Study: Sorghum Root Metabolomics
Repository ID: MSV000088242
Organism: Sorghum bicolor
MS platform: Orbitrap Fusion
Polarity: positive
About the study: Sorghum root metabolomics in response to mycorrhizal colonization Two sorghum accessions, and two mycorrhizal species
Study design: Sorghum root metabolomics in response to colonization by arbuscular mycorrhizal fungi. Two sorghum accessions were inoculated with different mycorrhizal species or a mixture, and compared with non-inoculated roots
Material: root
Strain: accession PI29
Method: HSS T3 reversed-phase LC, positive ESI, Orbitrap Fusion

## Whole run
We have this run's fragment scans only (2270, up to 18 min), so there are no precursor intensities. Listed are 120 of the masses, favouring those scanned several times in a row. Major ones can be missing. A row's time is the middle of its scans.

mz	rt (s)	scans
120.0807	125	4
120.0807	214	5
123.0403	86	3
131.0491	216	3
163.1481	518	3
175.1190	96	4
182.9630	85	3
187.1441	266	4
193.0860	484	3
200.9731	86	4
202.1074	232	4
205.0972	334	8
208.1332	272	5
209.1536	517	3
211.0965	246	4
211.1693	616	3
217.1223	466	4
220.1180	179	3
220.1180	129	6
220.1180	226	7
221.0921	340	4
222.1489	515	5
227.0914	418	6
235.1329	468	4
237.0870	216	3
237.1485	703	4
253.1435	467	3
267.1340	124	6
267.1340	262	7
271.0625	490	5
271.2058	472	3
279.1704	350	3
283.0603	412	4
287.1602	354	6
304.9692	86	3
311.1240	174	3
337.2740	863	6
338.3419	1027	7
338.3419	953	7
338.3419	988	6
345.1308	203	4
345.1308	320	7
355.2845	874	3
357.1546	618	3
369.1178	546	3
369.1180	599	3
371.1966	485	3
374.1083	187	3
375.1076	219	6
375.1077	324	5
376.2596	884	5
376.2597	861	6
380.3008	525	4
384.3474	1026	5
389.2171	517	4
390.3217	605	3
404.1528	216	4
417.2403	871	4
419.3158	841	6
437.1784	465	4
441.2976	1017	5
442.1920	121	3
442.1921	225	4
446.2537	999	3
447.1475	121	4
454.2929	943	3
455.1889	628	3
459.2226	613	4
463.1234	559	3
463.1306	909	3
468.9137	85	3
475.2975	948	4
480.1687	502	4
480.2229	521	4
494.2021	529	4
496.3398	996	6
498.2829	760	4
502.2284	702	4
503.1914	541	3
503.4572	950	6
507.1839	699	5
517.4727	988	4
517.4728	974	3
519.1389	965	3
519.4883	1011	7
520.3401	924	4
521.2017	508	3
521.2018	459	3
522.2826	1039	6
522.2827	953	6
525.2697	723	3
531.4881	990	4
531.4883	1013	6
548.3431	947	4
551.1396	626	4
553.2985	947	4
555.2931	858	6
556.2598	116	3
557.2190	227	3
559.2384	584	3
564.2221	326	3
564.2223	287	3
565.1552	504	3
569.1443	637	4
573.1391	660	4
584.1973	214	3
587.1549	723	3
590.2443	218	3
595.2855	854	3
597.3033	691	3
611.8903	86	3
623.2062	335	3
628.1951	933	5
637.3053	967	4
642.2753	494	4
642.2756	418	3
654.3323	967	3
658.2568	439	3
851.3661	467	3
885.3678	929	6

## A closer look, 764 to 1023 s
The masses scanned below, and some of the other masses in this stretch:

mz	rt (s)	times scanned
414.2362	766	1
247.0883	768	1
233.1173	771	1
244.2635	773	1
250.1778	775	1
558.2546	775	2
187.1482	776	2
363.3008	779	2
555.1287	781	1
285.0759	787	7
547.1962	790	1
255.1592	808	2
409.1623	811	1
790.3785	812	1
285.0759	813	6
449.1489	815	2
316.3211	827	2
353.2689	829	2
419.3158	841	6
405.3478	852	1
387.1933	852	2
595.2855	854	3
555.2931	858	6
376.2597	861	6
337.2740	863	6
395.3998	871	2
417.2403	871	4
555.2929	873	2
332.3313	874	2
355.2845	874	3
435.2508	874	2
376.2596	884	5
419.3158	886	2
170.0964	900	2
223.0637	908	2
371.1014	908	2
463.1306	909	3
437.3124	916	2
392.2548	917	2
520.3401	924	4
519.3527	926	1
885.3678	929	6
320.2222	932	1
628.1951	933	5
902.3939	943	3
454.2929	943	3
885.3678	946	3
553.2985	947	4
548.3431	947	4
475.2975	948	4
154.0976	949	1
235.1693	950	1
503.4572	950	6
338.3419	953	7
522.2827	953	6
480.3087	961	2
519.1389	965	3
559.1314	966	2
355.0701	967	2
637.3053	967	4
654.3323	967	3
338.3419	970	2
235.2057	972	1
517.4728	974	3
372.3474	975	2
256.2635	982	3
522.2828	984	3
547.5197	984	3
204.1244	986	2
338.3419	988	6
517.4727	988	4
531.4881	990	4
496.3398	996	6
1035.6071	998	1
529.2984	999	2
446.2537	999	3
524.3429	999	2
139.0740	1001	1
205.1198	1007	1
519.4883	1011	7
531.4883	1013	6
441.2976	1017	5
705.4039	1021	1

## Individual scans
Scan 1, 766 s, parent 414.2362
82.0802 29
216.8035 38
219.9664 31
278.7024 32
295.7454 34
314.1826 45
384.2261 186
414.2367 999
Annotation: The ion is C21H33N3NaO4+. Another ion of the same compound would help confirm this.

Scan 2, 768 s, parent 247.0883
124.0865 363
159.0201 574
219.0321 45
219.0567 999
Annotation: Tentatively ethyl diphenylphosphinate, CCOP(=O)(c1ccccc1)c1ccccc1 (C14H15O2P, [M+H]+). Likely class: Benzene and substituted derivatives.
Peaks: 219.0567 C12H12O2P+ loss of C2H4
Chance of each structure for C14H15O2P [M+H]+: ethyl diphenylphosphinate, CCOP(=O)(c1ccccc1)c1ccccc1: 0.54; none of these: 0.46

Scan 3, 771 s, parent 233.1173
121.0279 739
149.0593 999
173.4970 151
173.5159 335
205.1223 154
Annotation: The ion is C14H17O3+. Likely class: Organooxygen compounds.
Peaks: 121.0279 C7H5O2+; 149.0593 C9H9O2+ loss of C5H8O; 205.1223 C13H17O2+ loss of CO

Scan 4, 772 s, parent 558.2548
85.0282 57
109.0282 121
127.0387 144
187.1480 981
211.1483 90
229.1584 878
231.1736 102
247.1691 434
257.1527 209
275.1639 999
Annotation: Ion C26H40NO12+, likely [M+NH4]+ of C26H36O12; structure open.
Peaks: 85.0282 C4H5O2+; 109.0282 C6H5O2+; 127.0387 C6H7O3+; 187.1480 C14H19+; 211.1483 C16H19+; 229.1584 C16H21O+; 231.1736 C16H23O+; 247.1691 C16H23O2+; 257.1527 C17H21O2+; 275.1639 C17H23O3+

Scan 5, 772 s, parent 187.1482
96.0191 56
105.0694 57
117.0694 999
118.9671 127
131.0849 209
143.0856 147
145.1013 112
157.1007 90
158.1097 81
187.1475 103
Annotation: The ion is C14H19+.
Peaks: 105.0694 C8H9+ loss of C6H10; 117.0694 C9H9+ loss of C5H10; 131.0849 C10H11+ loss of C4H8; 143.0856 C11H11+ loss of C3H8; 145.1013 C11H13+ loss of C3H6; 157.1007 C12H13+ loss of C2H6; 187.1475 C14H19+ precursor

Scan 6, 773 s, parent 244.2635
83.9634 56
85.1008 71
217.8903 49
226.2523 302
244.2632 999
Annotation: Ion C15H34NO+, likely [M+H]+ of C15H33NO; structure open.
Peaks: 85.1008 C6H13+; 226.2523 C15H32N+ loss of H2O; 244.2632 C15H34NO+ precursor

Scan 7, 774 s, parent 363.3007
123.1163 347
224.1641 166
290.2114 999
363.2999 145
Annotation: Ion C22H39N2O2+, likely [M+H]+ of C22H38N2O2; structure open.
Peaks: 123.1163 C9H15+; 224.1641 C13H22NO2+; 290.2114 C18H28NO2+ loss of C4H11N; 363.2999 C22H39N2O2+ precursor

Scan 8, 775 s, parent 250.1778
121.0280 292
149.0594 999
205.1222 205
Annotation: The ion is C13H25NNaO2+. Another ion of the same compound would help confirm this. Some main peaks are unassigned, so the spectrum may be mixed.

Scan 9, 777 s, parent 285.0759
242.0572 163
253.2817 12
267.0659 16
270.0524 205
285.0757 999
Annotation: Tentatively Acacetin, COc1ccc(-c2cc(=O)c3c(O)cc(O)cc3o2)cc1 or a related isomer (C16H12O5, [M+H]+).
Peaks: 242.0572 C14H10O4+•; 270.0524 C15H10O5+•; 285.0757 C16H13O5+ precursor
Chance of each structure for C16H12O5 [M+H]+: Acacetin, COc1ccc(-c2cc(=O)c3c(O)cc(O)cc3o2)cc1: 0.21; Genkwanin, COc1cc(O)c2c(=O)cc(-c3ccc(O)cc3)oc2c1: 0.08; none of these: 0.71

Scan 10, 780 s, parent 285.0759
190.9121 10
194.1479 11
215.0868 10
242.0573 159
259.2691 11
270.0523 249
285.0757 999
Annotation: Ion C16H13O5+, likely [M+H]+ of C16H12O5; structure open.
Peaks: 242.0573 C14H10O4+•; 270.0523 C15H10O5+•; 285.0757 C16H13O5+ precursor
Chance of each structure: Acacetin, COc1ccc(-c2cc(=O)c3c(O)cc(O)cc3o2)cc1 as [M+H]+: 0.35; 2-(3-hydroxy-4-methoxyphenyl)chromenylium-5,7-diol, COc1ccc(-c2ccc3c(O)cc(O)cc3[o+]2)cc1O as [M]+: 0.08; none of these: 0.57

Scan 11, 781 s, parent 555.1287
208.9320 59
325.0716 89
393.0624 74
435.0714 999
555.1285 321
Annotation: Best ion formula, uncertain: C31H23O10+.

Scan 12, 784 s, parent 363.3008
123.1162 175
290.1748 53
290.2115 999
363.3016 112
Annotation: Ion C22H39N2O2+, likely [M+H]+ of C22H38N2O2; structure open.
Peaks: 123.1162 C9H15+; 290.2115 C18H28NO2+ loss of C4H11N; 363.3016 C22H39N2O2+ precursor
Chance of each structure for C22H38N2O2 [M+H]+: CCOC(=O)C(CCN(CC)CC)(CCN(CC)CC)c1ccccc1: 0.13; none of these: 0.87

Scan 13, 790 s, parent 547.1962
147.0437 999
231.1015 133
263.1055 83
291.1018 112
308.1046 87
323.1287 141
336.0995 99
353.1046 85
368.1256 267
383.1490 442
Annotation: Ion C31H31O9+, likely [M+H]+ of C31H30O9; structure open.
Peaks: 147.0437 C9H7O2+; 231.1015 C14H15O3+; 263.1055 C18H15O2+; 383.1490 C22H23O6+

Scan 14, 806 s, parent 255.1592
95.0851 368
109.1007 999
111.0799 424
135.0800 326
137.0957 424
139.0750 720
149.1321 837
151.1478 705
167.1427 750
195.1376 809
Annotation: The ion is C14H23O4+.
Peaks: 95.0851 C7H11+; 109.1007 C8H13+; 111.0799 C7H11O+; 135.0800 C9H11O+; 137.0957 C9H13O+; 139.0750 C8H11O2+; 149.1321 C11H17+; 151.1478 C11H19+; 167.1427 C11H19O+ loss of C3H4O3; 195.1376 C12H19O2+ loss of C2H4O2

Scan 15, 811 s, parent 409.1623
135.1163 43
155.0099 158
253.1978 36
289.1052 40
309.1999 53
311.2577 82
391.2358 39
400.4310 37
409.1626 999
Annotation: Best ion formula, uncertain: C22H26NaO6+. Another ion of the same compound would help confirm this.

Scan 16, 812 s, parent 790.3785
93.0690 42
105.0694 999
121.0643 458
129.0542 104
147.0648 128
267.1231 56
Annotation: Fragments with one fitting formula: 147.0648 C6H11O4+, 129.0542 C6H9O3+, 121.0643 C8H9O+, 105.0694 C8H9+.

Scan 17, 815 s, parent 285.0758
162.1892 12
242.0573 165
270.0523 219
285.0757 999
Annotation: The ion is C16H13O5+. Possibly formed in the source.
Peaks: 242.0573 C14H10O4+•; 270.0523 C15H10O5+•; 285.0757 C16H13O5+ precursor

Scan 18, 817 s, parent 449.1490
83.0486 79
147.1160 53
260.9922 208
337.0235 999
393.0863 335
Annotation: Ion C19H31O8P2+, likely [M+H]+ of C19H30O8P2; structure open.
Peaks: 83.0486 C5H7O+; 147.1160 C11H15+; 260.9922 C5H11O8P2+; 337.0235 C11H15O8P2+; 393.0863 C15H23O8P2+ loss of C4H8
Chance of each structure for C19H30O8P2 [M+H]+: CC(C)(C)c1ccc(OP2(=O)OCC3(COP(=O)(O)OC3)CO2)c(C(C)(C)C)c1: 0.51; none of these: 0.49

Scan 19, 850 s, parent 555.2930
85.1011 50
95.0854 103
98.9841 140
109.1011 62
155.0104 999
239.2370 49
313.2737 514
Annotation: Probably LPI 16:0, C25H49O12P, as [M+H-H2O]+.
Peaks: 85.1011 C6H13+; 95.0854 C7H11+; 98.9841 H4O4P+; 109.1011 C8H13+; 155.0104 C3H8O5P+; 239.2370 C16H31O+; 313.2737 C19H37O3+

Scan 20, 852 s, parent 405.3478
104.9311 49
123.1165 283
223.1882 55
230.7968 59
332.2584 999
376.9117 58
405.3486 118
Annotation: Best ion formula, uncertain: C25H45N2O2+.
Peaks: 123.1165 C9H15+; 332.2584 C21H34NO2+ loss of C4H11N; 405.3486 C25H45N2O2+ precursor
Chance of each structure for C25H44N2O2 [M+H]+: CCCCCCCCCC=CCC1CC(=O)N(C2CC(C)(C)NC(C)(C)C2)C1=O: 0.20; CCCCCCCCCCC=CC1CC(=O)N(C2CC(C)(C)NC(C)(C)C2)C1=O: 0.04; CCCCCCCCC=CCCC1CC(=O)N(C2CC(C)(C)NC(C)(C)C2)C1=O: 0.03; none of these: 0.73

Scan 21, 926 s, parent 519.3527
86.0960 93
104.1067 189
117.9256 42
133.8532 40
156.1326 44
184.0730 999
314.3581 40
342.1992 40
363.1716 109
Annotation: Fragments with one fitting formula: 104.1067 C5H14NO+, 86.0960 C5H12N+. Commonly read as 104.1067 (choline), though other structures fit.

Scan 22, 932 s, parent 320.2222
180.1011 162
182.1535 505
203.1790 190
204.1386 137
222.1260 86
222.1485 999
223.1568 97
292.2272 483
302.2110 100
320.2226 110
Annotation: Ion C19H30NO3+, likely [M+H]+ of C19H29NO3; structure open.
Peaks: 180.1011 C10H14NO2+; 182.1535 C11H20NO+; 203.1790 C15H23+; 204.1386 C13H18NO+; 222.1485 C13H20NO2+ loss of C6H10O; 292.2272 C18H30NO2+ loss of CO; 302.2110 C19H28NO2+ loss of H2O; 320.2226 C19H30NO3+ precursor
Chance of each structure for C19H29NO3 [M+H]+: cinnabaramide C, CCCCCCC1C(=O)NC2(CC3C=CCCC3)C(=O)OC12C: 0.21; CCCC1(O)C(CC=C(C)CC=CC(C)C)=NC(=O)C(C)=C1O: 0.12; Iromycin E, CCCC1=C(CC=C(C)CC=CC(C)C)N=C(O)C(C)(O)C1=O: 0.09; none of these: 0.58

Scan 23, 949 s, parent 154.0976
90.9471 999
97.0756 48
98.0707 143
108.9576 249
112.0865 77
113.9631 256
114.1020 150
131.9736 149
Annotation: Best ion formula, uncertain: C7H12N3O+. Some main peaks are unassigned, so the spectrum may be mixed.

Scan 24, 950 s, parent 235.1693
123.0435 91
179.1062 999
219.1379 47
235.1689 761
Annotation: Likely 3,5-Ditert-butyl-4-hydroxybenzaldehyde, CC(C)(C)c1cc(C=O)cc(C(C)(C)C)c1O (C15H22O2, [M+H]+).
Peaks: 123.0435 C7H7O2+; 179.1062 C11H15O2+ (piece *c1cc(C=O)cc(C(C)(C)C)c1O); 219.1379 C14H19O2+ loss of CH4; 235.1689 C15H23O2+ precursor
Chance of each structure for C15H22O2 [M+H]+: 3,5-Ditert-butyl-4-hydroxybenzaldehyde, CC(C)(C)c1cc(C=O)cc(C(C)(C)C)c1O: 0.90; 3,5-Di-tert-butylsalicylaldehyde, CC(C)(C)c1cc(C=O)c(O)c(C(C)(C)C)c1: 0.05; none of these: 0.05

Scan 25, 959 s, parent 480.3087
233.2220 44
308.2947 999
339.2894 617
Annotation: Probably LPE 18:1, C23H46NO7P, as [M+H]+.
Peaks: 308.2947 C20H38NO+; 339.2894 C21H39O3+

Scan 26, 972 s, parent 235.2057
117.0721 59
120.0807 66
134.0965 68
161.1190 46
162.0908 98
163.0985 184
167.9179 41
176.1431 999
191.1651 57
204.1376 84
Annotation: Not annotated.

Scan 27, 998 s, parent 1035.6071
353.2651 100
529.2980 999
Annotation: The ion is C50H92NaO20+. Another ion of the same compound would help confirm this. Some main peaks are unassigned, so the spectrum may be mixed.

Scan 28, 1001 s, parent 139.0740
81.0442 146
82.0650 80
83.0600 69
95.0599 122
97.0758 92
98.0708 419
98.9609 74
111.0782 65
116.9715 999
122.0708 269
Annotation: Fragments with one fitting formula: 122.0708 C6H8N3+, 98.0708 C4H8N3+, 97.0758 C5H9N2+, 95.0599 C5H7N2+, 83.0600 C4H7N2+, 82.0650 C5H8N+, 81.0442 C4H5N2+.

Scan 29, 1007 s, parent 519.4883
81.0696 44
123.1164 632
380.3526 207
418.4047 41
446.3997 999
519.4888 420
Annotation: Ion C33H63N2O2+, likely [M+H]+ of C33H62N2O2; structure open.

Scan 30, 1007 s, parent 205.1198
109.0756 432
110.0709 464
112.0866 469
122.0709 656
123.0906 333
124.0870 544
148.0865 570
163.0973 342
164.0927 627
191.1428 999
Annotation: Best ion formula, uncertain: C9H13N6+.
Peaks: 109.0756 C6H9N2+ loss of C3H4N4; 110.0709 C5H8N3+ loss of C4H5N3; 112.0866 C5H10N3+ loss of C4H3N3; 122.0709 C6H8N3+ loss of C3H5N3; 123.0906 C7H11N2+ loss of C2H2N4; 124.0870 C6H10N3+ loss of C3H3N3; 148.0865 C8H10N3+ loss of CH3N3; 163.0973 C8H11N4+ loss of CH2N2; 164.0927 C7H10N5+ loss of C2H3N

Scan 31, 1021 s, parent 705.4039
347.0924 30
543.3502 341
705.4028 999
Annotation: Best ion formula, uncertain: C33H62NaO14+.

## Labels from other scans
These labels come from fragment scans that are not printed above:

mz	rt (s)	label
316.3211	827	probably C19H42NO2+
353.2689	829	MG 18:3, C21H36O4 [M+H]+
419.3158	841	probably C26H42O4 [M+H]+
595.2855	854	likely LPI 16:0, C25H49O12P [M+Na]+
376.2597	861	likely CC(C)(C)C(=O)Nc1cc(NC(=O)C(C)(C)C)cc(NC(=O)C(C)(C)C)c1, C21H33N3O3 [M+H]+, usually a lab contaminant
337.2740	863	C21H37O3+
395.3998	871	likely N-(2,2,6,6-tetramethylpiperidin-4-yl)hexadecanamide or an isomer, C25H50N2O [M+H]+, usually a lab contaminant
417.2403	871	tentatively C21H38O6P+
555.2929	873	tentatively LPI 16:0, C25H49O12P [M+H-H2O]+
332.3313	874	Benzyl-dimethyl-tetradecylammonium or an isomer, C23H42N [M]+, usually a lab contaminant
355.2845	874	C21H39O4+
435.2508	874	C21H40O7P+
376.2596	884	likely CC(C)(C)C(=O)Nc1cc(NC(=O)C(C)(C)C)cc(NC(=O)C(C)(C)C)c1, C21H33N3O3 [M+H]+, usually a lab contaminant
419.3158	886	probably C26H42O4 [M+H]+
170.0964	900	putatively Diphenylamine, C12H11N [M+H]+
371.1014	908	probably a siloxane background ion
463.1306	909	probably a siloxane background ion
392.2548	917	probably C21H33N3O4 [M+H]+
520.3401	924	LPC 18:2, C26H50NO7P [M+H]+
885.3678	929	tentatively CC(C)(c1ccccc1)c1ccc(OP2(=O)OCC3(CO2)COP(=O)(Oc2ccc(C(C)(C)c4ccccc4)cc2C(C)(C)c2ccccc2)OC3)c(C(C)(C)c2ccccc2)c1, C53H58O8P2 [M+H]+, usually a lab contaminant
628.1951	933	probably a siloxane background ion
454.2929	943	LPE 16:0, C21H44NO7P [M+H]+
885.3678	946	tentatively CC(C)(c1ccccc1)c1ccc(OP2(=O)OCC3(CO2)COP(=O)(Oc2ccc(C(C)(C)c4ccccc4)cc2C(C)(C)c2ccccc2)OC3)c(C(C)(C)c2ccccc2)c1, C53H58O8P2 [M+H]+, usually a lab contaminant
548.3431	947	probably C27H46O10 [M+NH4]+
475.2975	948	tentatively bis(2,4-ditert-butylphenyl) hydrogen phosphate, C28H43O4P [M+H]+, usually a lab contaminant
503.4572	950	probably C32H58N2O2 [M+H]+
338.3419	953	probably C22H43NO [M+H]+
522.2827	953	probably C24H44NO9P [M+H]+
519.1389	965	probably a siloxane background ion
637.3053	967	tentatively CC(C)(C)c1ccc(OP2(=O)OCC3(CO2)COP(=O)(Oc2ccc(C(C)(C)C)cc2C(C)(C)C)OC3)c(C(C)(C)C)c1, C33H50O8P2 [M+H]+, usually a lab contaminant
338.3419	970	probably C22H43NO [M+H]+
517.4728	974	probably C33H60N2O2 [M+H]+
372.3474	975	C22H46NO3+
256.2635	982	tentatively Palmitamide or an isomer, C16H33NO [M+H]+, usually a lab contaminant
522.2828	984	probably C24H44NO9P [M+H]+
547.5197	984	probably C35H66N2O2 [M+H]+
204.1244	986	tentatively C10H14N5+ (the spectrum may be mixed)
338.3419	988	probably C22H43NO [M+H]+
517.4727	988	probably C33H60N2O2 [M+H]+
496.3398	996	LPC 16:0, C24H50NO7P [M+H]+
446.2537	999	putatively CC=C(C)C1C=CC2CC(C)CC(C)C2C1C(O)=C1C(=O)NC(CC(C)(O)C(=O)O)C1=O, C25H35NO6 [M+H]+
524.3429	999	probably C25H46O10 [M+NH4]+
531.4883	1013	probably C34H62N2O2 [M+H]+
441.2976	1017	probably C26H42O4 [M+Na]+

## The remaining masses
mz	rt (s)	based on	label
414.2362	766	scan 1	probably C21H33N3NaO4+
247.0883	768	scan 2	tentatively ethyl diphenylphosphinate, C14H15O2P [M+H]+, usually a lab contaminant
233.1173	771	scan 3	C14H17O3+
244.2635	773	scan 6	probably C15H33NO [M+H]+
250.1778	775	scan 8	probably C13H25NNaO2+ (the spectrum may be mixed)
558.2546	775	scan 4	probably C26H36O12 [M+NH4]+
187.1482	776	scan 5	C14H19+
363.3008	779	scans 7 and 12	probably C22H38N2O2 [M+H]+
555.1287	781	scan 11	tentatively C31H23O10+
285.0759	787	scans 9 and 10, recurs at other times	tentatively Acacetin or an isomer, C16H12O5 [M+H]+ (perhaps background, or a peak's tail)
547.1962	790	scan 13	probably C31H30O9 [M+H]+
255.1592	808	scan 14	C14H23O4+
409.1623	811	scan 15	tentatively C22H26NaO6+
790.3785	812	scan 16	unknown
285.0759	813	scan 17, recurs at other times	C16H13O5+ (perhaps background, or a peak's tail)
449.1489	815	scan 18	probably C19H30O8P2 [M+H]+
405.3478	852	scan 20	tentatively C25H45N2O2+
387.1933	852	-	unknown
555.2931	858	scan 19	likely LPI 16:0, C25H49O12P [M+H-H2O]+
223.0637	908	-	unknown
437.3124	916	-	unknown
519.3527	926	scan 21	unknown
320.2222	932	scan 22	probably C19H29NO3 [M+H]+
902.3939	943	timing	probably [M+NH4]+ of the molecule that gives 885.3678 (C53H58O8P2), usually a lab contaminant
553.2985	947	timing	probably [M+Na]+ of the molecule that gives 548.3431 (C27H46O10)
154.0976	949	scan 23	tentatively C7H12N3O+ (the spectrum may be mixed)
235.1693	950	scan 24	likely 3,5-Ditert-butyl-4-hydroxybenzaldehyde, C15H22O2 [M+H]+, usually a lab contaminant
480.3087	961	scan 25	likely LPE 18:1, C23H46NO7P [M+H]+
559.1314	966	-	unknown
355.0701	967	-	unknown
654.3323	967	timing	probably [M+NH4]+ of the molecule that gives 637.3053 (C33H50O8P2), usually a lab contaminant
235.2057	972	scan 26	unknown
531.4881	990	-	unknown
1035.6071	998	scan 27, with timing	probably [2M+Na]+ of the molecule that gives 524.3429 (C25H46O10)
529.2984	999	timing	probably [M+Na]+ of the molecule that gives 524.3429 (C25H46O10)
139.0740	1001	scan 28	unknown
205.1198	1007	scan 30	tentatively C9H13N6+
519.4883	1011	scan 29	probably C33H62N2O2 [M+H]+
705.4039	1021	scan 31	tentatively C33H62NaO14+

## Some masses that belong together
- At 946 s, 2 masses probably come from one molecule, tentatively CC(C)(c1ccccc1)c1ccc(OP2(=O)OCC3(CO2)COP(=O)(Oc2ccc(C(C)(C)c4ccccc4)cc2C(C)(C)c2ccccc2)OC3)c(C(C)(C)c2ccccc2)c1 (C53H58O8P2), usually a lab contaminant: 885.3678 [M+H]+ and 902.3939 [M+NH4]+.
- At 947 s, 2 masses probably come from one molecule, C27H46O10: 548.3431 [M+NH4]+ and 553.2985 [M+Na]+.
- At 967 s, 2 masses probably come from one molecule, tentatively CC(C)(C)c1ccc(OP2(=O)OCC3(CO2)COP(=O)(Oc2ccc(C(C)(C)C)cc2C(C)(C)C)OC3)c(C(C)(C)C)c1 (C33H50O8P2), usually a lab contaminant: 637.3053 [M+H]+ and 654.3323 [M+NH4]+.
- At 999 s, 3 masses probably come from one molecule, C25H46O10: 524.3429 [M+NH4]+, 529.2984 [M+Na]+ and 1035.6071 [2M+Na]+.